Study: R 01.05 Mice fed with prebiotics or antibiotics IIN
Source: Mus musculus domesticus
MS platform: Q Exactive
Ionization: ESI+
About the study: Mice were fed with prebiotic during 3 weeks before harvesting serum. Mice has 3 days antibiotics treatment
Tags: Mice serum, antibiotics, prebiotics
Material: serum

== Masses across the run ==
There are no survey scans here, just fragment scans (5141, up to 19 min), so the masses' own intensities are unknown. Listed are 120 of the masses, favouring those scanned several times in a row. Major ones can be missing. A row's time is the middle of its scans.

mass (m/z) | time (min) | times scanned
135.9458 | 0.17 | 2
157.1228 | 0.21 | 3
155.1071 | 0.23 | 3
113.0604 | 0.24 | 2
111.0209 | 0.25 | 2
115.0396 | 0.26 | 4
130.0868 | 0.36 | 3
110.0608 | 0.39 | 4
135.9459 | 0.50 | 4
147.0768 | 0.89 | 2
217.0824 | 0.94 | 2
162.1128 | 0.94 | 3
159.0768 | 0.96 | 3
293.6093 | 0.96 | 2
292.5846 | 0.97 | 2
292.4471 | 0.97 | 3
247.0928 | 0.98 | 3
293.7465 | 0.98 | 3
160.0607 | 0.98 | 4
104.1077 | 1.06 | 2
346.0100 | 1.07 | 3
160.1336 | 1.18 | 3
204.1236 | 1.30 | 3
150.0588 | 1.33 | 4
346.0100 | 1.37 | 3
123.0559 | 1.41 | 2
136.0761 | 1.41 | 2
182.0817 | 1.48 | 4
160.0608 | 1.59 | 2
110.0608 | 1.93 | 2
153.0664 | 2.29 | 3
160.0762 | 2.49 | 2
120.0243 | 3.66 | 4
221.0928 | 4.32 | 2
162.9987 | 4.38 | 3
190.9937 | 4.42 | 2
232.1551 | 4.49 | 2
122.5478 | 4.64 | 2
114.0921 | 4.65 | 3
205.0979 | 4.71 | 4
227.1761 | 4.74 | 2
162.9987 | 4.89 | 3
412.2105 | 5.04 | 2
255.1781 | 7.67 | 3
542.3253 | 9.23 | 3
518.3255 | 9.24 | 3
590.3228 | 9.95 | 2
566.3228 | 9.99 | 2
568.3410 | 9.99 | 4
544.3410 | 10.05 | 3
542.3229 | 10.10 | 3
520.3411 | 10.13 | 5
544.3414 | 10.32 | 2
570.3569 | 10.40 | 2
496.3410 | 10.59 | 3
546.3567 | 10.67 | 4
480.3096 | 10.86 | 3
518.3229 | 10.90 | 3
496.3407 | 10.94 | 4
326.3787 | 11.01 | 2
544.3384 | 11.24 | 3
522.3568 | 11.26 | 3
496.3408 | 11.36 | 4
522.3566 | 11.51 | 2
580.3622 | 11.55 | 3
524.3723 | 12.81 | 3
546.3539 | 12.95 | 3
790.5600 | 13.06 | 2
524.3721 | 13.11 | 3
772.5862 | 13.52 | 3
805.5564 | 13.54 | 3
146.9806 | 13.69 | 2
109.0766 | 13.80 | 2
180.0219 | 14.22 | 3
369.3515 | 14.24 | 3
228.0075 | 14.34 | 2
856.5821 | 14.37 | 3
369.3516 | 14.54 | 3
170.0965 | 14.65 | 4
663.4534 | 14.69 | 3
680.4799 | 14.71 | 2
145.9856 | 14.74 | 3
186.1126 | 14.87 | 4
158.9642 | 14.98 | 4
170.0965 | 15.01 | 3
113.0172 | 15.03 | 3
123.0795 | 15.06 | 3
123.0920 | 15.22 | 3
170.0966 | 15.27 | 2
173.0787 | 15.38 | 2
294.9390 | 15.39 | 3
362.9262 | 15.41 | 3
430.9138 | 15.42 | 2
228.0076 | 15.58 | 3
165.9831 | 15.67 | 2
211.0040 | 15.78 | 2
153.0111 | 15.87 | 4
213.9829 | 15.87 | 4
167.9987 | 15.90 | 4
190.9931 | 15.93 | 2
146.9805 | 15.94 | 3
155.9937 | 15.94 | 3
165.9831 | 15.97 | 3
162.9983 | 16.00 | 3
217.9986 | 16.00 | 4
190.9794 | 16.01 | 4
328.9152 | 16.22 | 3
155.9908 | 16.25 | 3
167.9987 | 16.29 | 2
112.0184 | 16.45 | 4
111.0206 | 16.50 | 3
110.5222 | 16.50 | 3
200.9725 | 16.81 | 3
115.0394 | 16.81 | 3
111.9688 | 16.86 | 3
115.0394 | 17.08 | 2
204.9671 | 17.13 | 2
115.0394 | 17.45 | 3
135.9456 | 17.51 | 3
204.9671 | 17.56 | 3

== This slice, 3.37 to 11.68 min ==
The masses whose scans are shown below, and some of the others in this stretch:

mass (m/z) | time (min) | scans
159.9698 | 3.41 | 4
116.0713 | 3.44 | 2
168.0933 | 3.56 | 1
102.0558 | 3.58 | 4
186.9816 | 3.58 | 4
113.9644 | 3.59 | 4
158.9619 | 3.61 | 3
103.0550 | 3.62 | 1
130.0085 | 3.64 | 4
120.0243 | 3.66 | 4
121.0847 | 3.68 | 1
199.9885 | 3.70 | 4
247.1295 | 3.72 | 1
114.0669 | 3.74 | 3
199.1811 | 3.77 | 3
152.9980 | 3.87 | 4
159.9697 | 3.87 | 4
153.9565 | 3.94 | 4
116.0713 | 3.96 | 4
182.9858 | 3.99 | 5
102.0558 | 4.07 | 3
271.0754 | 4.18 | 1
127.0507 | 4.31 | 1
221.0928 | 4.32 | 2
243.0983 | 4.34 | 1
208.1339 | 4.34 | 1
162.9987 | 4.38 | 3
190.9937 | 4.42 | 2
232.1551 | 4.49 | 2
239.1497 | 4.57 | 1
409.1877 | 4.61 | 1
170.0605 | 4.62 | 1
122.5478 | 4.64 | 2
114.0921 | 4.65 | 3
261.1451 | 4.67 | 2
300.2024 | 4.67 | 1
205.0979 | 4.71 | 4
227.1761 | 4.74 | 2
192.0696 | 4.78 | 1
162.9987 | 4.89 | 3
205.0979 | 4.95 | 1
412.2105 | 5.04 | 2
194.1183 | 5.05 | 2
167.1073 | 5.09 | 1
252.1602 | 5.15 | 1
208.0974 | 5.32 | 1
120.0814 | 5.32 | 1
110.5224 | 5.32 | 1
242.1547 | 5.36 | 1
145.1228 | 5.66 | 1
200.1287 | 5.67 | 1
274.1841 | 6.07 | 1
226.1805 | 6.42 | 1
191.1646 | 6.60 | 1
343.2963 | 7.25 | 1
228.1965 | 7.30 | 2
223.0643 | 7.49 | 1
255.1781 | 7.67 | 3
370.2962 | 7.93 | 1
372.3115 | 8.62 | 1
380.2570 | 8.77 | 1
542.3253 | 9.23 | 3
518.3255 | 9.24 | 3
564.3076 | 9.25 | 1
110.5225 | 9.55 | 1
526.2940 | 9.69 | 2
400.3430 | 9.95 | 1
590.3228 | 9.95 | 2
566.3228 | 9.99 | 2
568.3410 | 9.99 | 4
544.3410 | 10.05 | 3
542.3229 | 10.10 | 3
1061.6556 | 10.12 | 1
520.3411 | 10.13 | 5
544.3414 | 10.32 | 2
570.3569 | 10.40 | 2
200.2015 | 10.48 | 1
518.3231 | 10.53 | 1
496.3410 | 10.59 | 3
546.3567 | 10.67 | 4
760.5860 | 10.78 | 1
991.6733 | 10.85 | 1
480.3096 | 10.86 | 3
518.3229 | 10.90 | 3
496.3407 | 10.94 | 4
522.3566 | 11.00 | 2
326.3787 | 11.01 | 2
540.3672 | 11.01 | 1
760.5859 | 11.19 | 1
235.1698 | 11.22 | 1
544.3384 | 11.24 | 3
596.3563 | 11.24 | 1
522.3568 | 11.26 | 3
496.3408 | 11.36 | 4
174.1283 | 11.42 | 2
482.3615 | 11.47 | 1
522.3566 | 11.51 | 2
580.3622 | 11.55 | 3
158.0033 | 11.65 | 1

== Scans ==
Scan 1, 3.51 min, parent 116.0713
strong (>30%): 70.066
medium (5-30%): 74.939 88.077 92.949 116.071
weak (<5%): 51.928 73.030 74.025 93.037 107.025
Best structure, with high confidence: Proline, O=C(O)C1CCCN1 (C5H9NO2, [M+H]+).
Annotated peaks: 70.066 C4H8N+ pyrrolinium (proline/pyrrolidine immonium); 88.077 C4H10NO+ (CO lost); 116.071 C5H10NO2+ (precursor)
Ranked candidates for C5H9NO2 [M+H]+: Proline, O=C(O)C1CCCN1: 0.94; none of these: 0.06

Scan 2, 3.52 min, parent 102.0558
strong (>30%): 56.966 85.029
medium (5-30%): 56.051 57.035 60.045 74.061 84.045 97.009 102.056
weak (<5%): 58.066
Ion C4H8NO2+, likely [M+H]+ of C4H7NO2; structure open.
Annotated peaks: 56.051 C3H6N+ (CH2O2 lost); 57.035 C3H5O+ (CH3NO lost); 60.045 C2H6NO+ (C2H2O lost); 74.061 C3H8NO+ (CO lost); 84.045 C4H6NO+ (H2O lost); 85.029 C4H5O2+ (NH3 lost); 102.056 C4H8NO2+ (precursor)
Ranked candidates for C4H7NO2 [M+H]+: Acetoacetamide, CC(=O)CC(N)=O: 0.27; none of these: 0.73

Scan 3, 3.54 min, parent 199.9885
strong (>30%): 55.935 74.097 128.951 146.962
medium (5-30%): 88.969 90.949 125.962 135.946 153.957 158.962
Reads as inorganic or metal-containing ion.

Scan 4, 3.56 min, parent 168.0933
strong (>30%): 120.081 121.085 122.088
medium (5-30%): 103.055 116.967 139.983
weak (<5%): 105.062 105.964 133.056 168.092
Mass differences fit CH2O2 to 122.088.

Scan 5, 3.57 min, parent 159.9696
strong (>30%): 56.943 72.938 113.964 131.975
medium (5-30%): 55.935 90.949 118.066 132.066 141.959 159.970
Reads as inorganic or metal-containing ion.

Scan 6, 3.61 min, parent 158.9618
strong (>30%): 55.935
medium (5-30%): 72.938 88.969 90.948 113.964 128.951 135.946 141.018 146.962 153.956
Reads as salt cluster ion.

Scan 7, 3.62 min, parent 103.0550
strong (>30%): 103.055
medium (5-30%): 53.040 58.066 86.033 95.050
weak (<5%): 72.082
Composition C8H7+; not identified further. A better scan would help confirm this.

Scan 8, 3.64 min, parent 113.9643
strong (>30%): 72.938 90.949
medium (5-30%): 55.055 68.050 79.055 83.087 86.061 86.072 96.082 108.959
Probably not a sample metabolite as such: iron adduct ion, FeC2H4NO+.

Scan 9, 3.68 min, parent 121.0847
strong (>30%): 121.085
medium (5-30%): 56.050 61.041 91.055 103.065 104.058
Mass differences fit NH3 to 104.058.

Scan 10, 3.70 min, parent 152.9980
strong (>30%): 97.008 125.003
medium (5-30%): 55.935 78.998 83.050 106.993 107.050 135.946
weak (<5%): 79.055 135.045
Reads as metal adduct ion.

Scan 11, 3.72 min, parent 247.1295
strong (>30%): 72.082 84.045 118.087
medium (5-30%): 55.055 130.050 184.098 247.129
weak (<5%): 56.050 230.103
Likely gamma-glutamylvaline, CC(C)C(NC(=O)CCC(N)C(=O)O)C(=O)O (C10H18N2O5, [M+H]+).
Annotated peaks: 55.055 C4H7+ (C6H12N2O5 lost); 72.082 C4H10N+ valine immonium; 84.045 C4H6NO+ (C6H13NO4 lost); 118.087 C5H12NO2+ (piece *NC(C(=O)O)C(C)C); 130.050 C5H8NO3+ (piece *C(=O)CCC(N)C(=O)O); 184.098 C9H14NO3+ (CH5NO2 lost); 247.129 C10H19N2O5+ (precursor)
Ranked candidates for C10H18N2O5 [M+H]+: gamma-glutamylvaline, CC(C)C(NC(=O)CCC(N)C(=O)O)C(=O)O: 0.71; 2-amino-5-[[(1S)-1-carboxybutyl]amino]-5-oxopentanoic acid, CCCC(NC(=O)CCC(N)C(=O)O)C(=O)O: 0.04; none of these: 0.25

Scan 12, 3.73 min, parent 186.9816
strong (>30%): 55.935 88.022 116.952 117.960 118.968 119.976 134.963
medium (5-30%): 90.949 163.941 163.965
Reads as inorganic or metal-containing ion.

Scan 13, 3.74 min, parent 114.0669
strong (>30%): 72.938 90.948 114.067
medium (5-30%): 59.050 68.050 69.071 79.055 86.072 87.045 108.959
Tentative composition C4H8N3O+.

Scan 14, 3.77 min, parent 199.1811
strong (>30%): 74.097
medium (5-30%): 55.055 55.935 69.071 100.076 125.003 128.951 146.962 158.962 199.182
Tentative composition C11H23N2O+.
Annotated peaks: 55.055 C4H7+ (C7H16N2O lost); 69.071 C5H9+ (C6H14N2O lost); 74.097 C4H12N+ (C7H11NO lost); 100.076 C5H10NO+ (C6H13N lost); 199.182 C11H23N2O+ (precursor)
Ranked candidates for C11H22N2O [M+H]+: 3-cyclohexyl-1,1-diethylurea, CCN(CC)C(=O)NC1CCCCC1: 0.35; none of these: 0.65

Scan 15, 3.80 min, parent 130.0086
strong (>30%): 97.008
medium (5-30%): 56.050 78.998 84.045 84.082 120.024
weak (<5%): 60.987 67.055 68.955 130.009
Probably not a sample metabolite as such: aluminium adduct ion, AlC3H5NO3+.

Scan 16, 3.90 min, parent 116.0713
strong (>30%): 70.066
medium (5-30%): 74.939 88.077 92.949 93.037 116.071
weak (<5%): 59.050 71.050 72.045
Likely Proline, O=C(O)C1CCCN1 (C5H9NO2, [M+H]+).
Annotated peaks: 70.066 C4H8N+ pyrrolinium (proline/pyrrolidine immonium); 88.077 C4H10NO+ (CO lost); 116.071 C5H10NO2+ (precursor)
Ranked candidates for C5H9NO2 [M+H]+: Proline, O=C(O)C1CCCN1: 0.72; none of these: 0.28

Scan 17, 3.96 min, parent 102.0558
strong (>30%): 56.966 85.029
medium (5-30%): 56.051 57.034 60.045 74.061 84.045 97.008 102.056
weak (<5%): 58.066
Ion C4H8NO2+, likely [M+H]+ of C4H7NO2; structure open.
Annotated peaks: 56.051 C3H6N+ (CH2O2 lost); 57.034 C3H5O+ (CH3NO lost); 60.045 C2H6NO+ (C2H2O lost); 74.061 C3H8NO+ (CO lost); 84.045 C4H6NO+ (H2O lost); 85.029 C4H5O2+ (NH3 lost); 102.056 C4H8NO2+ (precursor)
Ranked candidates for C4H7NO2 [M+H]+: Acetoacetamide, CC(=O)CC(N)=O: 0.27; none of these: 0.73

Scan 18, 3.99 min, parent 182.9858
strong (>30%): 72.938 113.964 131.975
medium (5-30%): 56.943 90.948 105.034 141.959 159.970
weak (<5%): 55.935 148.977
Reads as inorganic or metal-containing ion.

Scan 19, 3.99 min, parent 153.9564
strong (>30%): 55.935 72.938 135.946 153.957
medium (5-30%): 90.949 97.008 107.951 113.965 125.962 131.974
Reads as inorganic or metal-containing ion.

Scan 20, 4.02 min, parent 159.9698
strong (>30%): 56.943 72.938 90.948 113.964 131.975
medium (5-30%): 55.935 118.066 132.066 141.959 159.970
Reads as inorganic or metal-containing ion.

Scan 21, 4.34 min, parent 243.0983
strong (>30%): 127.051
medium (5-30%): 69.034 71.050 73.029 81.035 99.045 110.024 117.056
Level 2: Thymidine | C10H14N2O5 | [M+H]+ | Cc1cn(C2CC(O)C(CO)O2)c(=O)[nH]c1=O.
Annotated peaks: 69.034 C4H5O+ (C6H10N2O4 lost); 71.050 C4H7O+ (C6H8N2O4 lost); 73.029 C3H5O2+ (C7H10N2O3 lost); 81.035 C5H5O+ (C5H10N2O4 lost); 99.045 C5H7O2+ (C5H8N2O3 lost); 110.024 C5H4NO2+ (C5H11NO3 lost); 117.056 C5H9O3+ (piece *C1CC(O)C(CO)O1); 127.051 C5H7N2O2+ (piece *n1cc(C)c(=O)[nH]c1=O)

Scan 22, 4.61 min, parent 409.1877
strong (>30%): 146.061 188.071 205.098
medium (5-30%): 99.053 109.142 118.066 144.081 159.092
Composition C22H25N4O4+; not identified further.
Annotated peaks: 118.066 C8H8N+; 144.081 C10H10N+; 146.061 C9H8NO+; 159.092 C10H11N2+; 188.071 C11H10NO2+; 205.098 C11H13N2O2+

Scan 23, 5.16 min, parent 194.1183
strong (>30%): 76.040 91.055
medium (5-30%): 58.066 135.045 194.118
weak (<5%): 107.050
Composition C11H16NO2+; not identified further.
Annotated peaks: 58.066 C3H8N+ (C8H8O2 lost); 76.040 C2H6NO2+ (C9H10 lost); 91.055 C7H7+ (C4H9NO2 lost); 135.045 C8H7O2+ (C3H9N lost); 194.118 C11H16NO2+ (precursor)

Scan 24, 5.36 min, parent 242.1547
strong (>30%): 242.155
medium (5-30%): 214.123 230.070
Composition C16H20NO+; not identified further. A better scan would help confirm this.
Annotated peaks: 214.123 C14H16NO+ (C2H4 lost); 242.155 C16H20NO+ (precursor)

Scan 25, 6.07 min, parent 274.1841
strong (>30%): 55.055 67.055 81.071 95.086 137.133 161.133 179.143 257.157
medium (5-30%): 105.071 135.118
Composition C14H28NO2S+; not identified further.
Annotated peaks: 55.055 C4H7+; 67.055 C5H7+; 81.071 C6H9+ (C8H19NO2S lost); 95.086 C7H11+ (C7H17NO2S lost); 105.071 C8H9+; 135.118 C10H15+; 137.133 C10H17+ (C4H11NO2S lost); 161.133 C12H17+; 179.143 C12H19O+

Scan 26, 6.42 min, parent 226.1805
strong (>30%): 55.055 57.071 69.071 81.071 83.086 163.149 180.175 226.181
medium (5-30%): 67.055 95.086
Composition C13H24NO2+; not identified further.
Annotated peaks: 55.055 C4H7+ (C9H17NO2 lost); 57.071 C4H9+ (C9H15NO2 lost); 67.055 C5H7+ (C8H17NO2 lost); 69.071 C5H9+ (C8H15NO2 lost); 81.071 C6H9+ (C7H15NO2 lost); 83.086 C6H11+ (C7H13NO2 lost); 95.086 C7H11+ (C6H13NO2 lost); 163.149 C12H19+ (CH5NO2 lost); 180.175 C12H22N+ (CH2O2 lost); 226.181 C13H24NO2+ (precursor)

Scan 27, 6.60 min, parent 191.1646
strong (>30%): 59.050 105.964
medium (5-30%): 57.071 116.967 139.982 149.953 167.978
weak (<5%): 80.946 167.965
Ion C10H23O3+, likely [M+H]+ of C10H22O3; structure open.
Annotated peaks: 57.071 C4H9+ (C6H14O3 lost); 59.050 C3H7O+ (C7H16O2 lost)
Ranked candidates for C10H22O3 [M+H]+: 1-(1-butoxypropan-2-yloxy)propan-2-ol, CCCCOCC(C)OCC(C)O: 0.21; 3-(3-butoxypropoxy)propan-1-ol, CCCCOCCCOCCCO (in silico): 0.05; 2-(2-butoxypropoxy)propan-1-ol, CCCCOC(C)COC(C)CO: 0.04; none of these: 0.70

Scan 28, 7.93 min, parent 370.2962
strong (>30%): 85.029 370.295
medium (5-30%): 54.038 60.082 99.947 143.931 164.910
Composition C21H40NO4+; not identified further.
Annotated peaks: 60.082 C3H10N+; 85.029 C4H5O2+; 370.295 C21H40NO4+ (precursor)

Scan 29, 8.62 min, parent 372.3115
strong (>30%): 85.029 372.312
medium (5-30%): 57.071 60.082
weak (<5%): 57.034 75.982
Composition C21H42NO4+; not identified further.
Annotated peaks: 57.071 C4H9+; 60.082 C3H10N+; 85.029 C4H5O2+; 372.312 C21H42NO4+ (precursor)

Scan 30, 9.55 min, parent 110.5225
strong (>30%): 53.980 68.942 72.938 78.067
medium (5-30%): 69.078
Reads as inorganic or metal-containing ion.

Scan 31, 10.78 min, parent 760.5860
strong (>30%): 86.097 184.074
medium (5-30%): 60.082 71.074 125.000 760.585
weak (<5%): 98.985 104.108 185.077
Lipid: PC 34:1 (C42H82NO8P, [M+H]+). Only the total of carbons and double bonds is known.
Annotated peaks: 60.082 C3H10N+; 86.097 C5H12N+; 125.000 C2H6O4P+; 184.074 C5H15NO4P+; 760.585 C42H83NO8P+ (precursor)

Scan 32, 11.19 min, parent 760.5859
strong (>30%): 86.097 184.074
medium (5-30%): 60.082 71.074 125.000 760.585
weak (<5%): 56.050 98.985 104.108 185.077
Lipid: PC 34:1 (C42H82NO8P, [M+H]+).
Annotated peaks: 60.082 C3H10N+; 86.097 C5H12N+; 125.000 C2H6O4P+; 184.074 C5H15NO4P+; 760.585 C42H83NO8P+ (precursor)

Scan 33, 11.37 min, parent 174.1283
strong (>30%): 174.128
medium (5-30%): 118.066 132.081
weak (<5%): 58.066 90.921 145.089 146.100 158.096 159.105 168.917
Likely 2,2,4-Trimethyl-1,2-dihydroquinoline, CC1=CC(C)(C)Nc2ccccc21 (C12H15N, [M+H]+). A better scan would help confirm this.
Annotated peaks: 58.066 C3H8N+ (C9H8 lost); 118.066 C8H8N+ (C4H8 lost); 132.081 C9H10N+ (C3H6 lost); 145.089 C10H11N+•; 159.105 C11H13N+•; 174.128 C12H16N+ (precursor)
Ranked candidates for C12H15N [M+H]+: 2,2,4-Trimethyl-1,2-dihydroquinoline, CC1=CC(C)(C)Nc2ccccc21: 0.82; none of these: 0.18

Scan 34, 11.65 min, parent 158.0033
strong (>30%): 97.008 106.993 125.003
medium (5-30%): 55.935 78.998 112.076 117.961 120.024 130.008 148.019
Unknown.

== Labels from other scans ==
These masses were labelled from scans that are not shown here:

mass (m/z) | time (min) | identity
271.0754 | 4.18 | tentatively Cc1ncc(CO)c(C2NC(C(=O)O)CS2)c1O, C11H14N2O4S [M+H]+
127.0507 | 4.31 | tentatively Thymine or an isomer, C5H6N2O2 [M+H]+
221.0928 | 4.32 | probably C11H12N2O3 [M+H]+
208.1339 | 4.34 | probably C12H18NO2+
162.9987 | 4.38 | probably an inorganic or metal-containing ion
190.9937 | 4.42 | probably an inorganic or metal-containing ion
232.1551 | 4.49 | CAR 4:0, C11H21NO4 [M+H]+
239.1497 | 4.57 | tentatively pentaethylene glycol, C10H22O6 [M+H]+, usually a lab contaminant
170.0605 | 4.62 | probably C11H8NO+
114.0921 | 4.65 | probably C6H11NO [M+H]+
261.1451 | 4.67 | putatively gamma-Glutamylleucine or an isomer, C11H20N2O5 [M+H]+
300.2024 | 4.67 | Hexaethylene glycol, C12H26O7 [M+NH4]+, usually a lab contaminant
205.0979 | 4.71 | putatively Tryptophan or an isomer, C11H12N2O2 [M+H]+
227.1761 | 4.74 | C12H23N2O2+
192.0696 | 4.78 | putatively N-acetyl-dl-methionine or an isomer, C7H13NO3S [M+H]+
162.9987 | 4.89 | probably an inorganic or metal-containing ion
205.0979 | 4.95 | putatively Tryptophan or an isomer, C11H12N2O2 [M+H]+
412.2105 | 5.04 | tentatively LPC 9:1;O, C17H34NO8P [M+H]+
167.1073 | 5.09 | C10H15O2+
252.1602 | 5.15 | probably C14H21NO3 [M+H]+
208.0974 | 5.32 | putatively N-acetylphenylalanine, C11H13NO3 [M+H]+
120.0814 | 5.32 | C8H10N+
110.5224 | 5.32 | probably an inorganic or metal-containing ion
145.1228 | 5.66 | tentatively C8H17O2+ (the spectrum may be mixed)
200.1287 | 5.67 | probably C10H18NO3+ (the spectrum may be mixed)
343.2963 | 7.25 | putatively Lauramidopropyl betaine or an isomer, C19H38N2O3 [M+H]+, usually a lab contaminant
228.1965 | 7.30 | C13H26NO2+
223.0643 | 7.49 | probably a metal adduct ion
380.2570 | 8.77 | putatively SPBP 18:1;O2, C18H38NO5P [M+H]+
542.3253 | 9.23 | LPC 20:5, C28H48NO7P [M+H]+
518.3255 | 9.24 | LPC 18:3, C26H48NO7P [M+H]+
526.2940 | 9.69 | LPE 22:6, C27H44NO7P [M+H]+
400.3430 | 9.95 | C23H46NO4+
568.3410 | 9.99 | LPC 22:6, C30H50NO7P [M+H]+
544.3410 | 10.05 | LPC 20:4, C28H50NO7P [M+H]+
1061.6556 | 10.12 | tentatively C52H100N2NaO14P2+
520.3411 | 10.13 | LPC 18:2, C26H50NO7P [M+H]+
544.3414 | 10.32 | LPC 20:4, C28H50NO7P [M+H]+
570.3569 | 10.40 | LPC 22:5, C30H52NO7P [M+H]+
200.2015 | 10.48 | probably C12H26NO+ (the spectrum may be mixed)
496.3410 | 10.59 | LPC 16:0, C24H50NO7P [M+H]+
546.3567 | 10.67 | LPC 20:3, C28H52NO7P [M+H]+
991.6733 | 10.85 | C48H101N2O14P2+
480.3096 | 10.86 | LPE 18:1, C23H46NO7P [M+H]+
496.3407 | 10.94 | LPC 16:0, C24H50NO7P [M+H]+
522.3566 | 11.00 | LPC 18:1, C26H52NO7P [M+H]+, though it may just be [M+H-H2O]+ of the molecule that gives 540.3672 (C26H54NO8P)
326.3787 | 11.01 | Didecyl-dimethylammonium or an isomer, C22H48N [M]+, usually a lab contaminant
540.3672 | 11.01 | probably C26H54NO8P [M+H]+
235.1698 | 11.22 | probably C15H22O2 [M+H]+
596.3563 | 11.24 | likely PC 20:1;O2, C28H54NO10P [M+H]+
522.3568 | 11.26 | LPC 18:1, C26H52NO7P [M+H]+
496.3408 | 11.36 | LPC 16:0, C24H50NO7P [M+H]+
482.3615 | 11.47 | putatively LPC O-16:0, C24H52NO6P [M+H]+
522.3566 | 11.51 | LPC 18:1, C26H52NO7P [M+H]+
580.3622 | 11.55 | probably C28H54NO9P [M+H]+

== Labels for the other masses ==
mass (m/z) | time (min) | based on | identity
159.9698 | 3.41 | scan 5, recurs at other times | probably an inorganic or metal-containing ion (perhaps background, or a peak's tail)
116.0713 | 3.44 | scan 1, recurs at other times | Proline, C5H9NO2 [M+H]+ (perhaps background, or a peak's tail)
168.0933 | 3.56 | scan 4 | unassigned
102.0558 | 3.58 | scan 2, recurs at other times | probably C4H7NO2 [M+H]+ (perhaps background, or a peak's tail)
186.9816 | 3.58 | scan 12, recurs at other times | probably an inorganic or metal-containing ion (perhaps background, or a peak's tail)
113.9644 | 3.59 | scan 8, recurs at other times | probably an iron adduct ion (perhaps background, or a peak's tail)
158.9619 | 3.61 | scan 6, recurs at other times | probably a salt cluster ion (perhaps background, or a peak's tail)
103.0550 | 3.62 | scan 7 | probably C8H7+
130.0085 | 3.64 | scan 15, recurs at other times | probably an aluminium adduct ion (perhaps background, or a peak's tail)
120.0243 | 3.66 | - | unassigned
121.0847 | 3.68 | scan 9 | unassigned
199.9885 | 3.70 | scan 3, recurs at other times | probably an inorganic or metal-containing ion (perhaps background, or a peak's tail)
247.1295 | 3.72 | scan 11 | likely gamma-glutamylvaline, C10H18N2O5 [M+H]+
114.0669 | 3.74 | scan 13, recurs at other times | tentatively C4H8N3O+ (perhaps background, or a peak's tail)
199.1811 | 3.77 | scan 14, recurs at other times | tentatively C11H23N2O+ (perhaps background, or a peak's tail)
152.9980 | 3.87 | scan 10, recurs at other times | probably a metal adduct ion (perhaps background, or a peak's tail)
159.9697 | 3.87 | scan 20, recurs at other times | probably an inorganic or metal-containing ion (perhaps background, or a peak's tail)
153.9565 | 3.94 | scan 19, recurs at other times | probably an inorganic or metal-containing ion (perhaps background, or a peak's tail)
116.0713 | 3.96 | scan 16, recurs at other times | likely Proline, C5H9NO2 [M+H]+ (perhaps background, or a peak's tail)
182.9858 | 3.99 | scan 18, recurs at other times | probably an inorganic or metal-containing ion (perhaps background, or a peak's tail)
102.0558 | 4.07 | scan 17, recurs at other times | probably C4H7NO2 [M+H]+ (perhaps background, or a peak's tail)
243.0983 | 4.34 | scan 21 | putatively Thymidine, C10H14N2O5 [M+H]+
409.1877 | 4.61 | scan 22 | C22H25N4O4+
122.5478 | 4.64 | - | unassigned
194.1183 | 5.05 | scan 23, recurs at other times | C11H16NO2+ (perhaps background, or a peak's tail)
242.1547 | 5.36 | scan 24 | probably C16H20NO+
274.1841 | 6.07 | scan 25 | C14H28NO2S+
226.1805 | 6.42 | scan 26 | C13H24NO2+
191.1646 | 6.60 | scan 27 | probably C10H22O3 [M+H]+
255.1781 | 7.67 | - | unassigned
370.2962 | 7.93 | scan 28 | C21H40NO4+
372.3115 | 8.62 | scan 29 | C21H42NO4+
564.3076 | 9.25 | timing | probably [M+Na]+ of the molecule that gives 542.3253 (LPC 20:5)
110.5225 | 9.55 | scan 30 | probably an inorganic or metal-containing ion
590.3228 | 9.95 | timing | probably [M+Na]+ of the molecule that gives 568.3410 (LPC 22:6)
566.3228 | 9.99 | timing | probably [M+Na]+ of the molecule that gives 544.3410 (LPC 20:4)
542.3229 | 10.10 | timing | probably [M+Na]+ of the molecule that gives 520.3411 (LPC 18:2)
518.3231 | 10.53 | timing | probably [M+Na]+ of the molecule that gives 496.3410 (LPC 16:0)
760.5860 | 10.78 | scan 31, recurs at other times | PC 34:1, C42H82NO8P [M+H]+ (perhaps background, or a peak's tail)
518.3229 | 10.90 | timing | probably [M+Na]+ of the molecule that gives 496.3407 (LPC 16:0)
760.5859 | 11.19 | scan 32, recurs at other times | PC 34:1, C42H82NO8P [M+H]+ (perhaps background, or a peak's tail)
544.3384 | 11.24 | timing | probably [M+Na]+ of the molecule that gives 522.3568 (LPC 18:1)
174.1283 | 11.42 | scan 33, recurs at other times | likely 2,2,4-Trimethyl-1,2-dihydroquinoline, C12H15N [M+H]+, usually a lab contaminant (perhaps background, or a peak's tail)
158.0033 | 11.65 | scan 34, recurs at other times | unassigned (perhaps background, or a peak's tail)

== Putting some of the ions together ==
- At 9.23 min, 2 masses probably come from one molecule, LPC 20:5 (C28H48NO7P): 542.3253 [M+H]+ and 564.3076 [M+Na]+.
- At 9.99 min, 2 masses probably come from one molecule, LPC 22:6 (C30H50NO7P): 568.3410 [M+H]+ and 590.3228 [M+Na]+.
- At 10.05 min, 2 masses probably come from one molecule, LPC 20:4 (C28H50NO7P): 544.3410 [M+H]+ and 566.3228 [M+Na]+.
- At 10.13 min, 2 masses probably come from one molecule, LPC 18:2 (C26H50NO7P): 520.3411 [M+H]+ and 542.3229 [M+Na]+.
- At 10.59 min, 2 masses probably come from one molecule, LPC 16:0 (C24H50NO7P): 496.3410 [M+H]+ and 518.3231 [M+Na]+.
- At 10.94 min, 2 masses probably come from one molecule, LPC 16:0 (C24H50NO7P): 496.3407 [M+H]+ and 518.3229 [M+Na]+.
- At 11.26 min, 2 masses probably come from one molecule, LPC 18:1 (C26H52NO7P): 522.3568 [M+H]+ and 544.3384 [M+Na]+.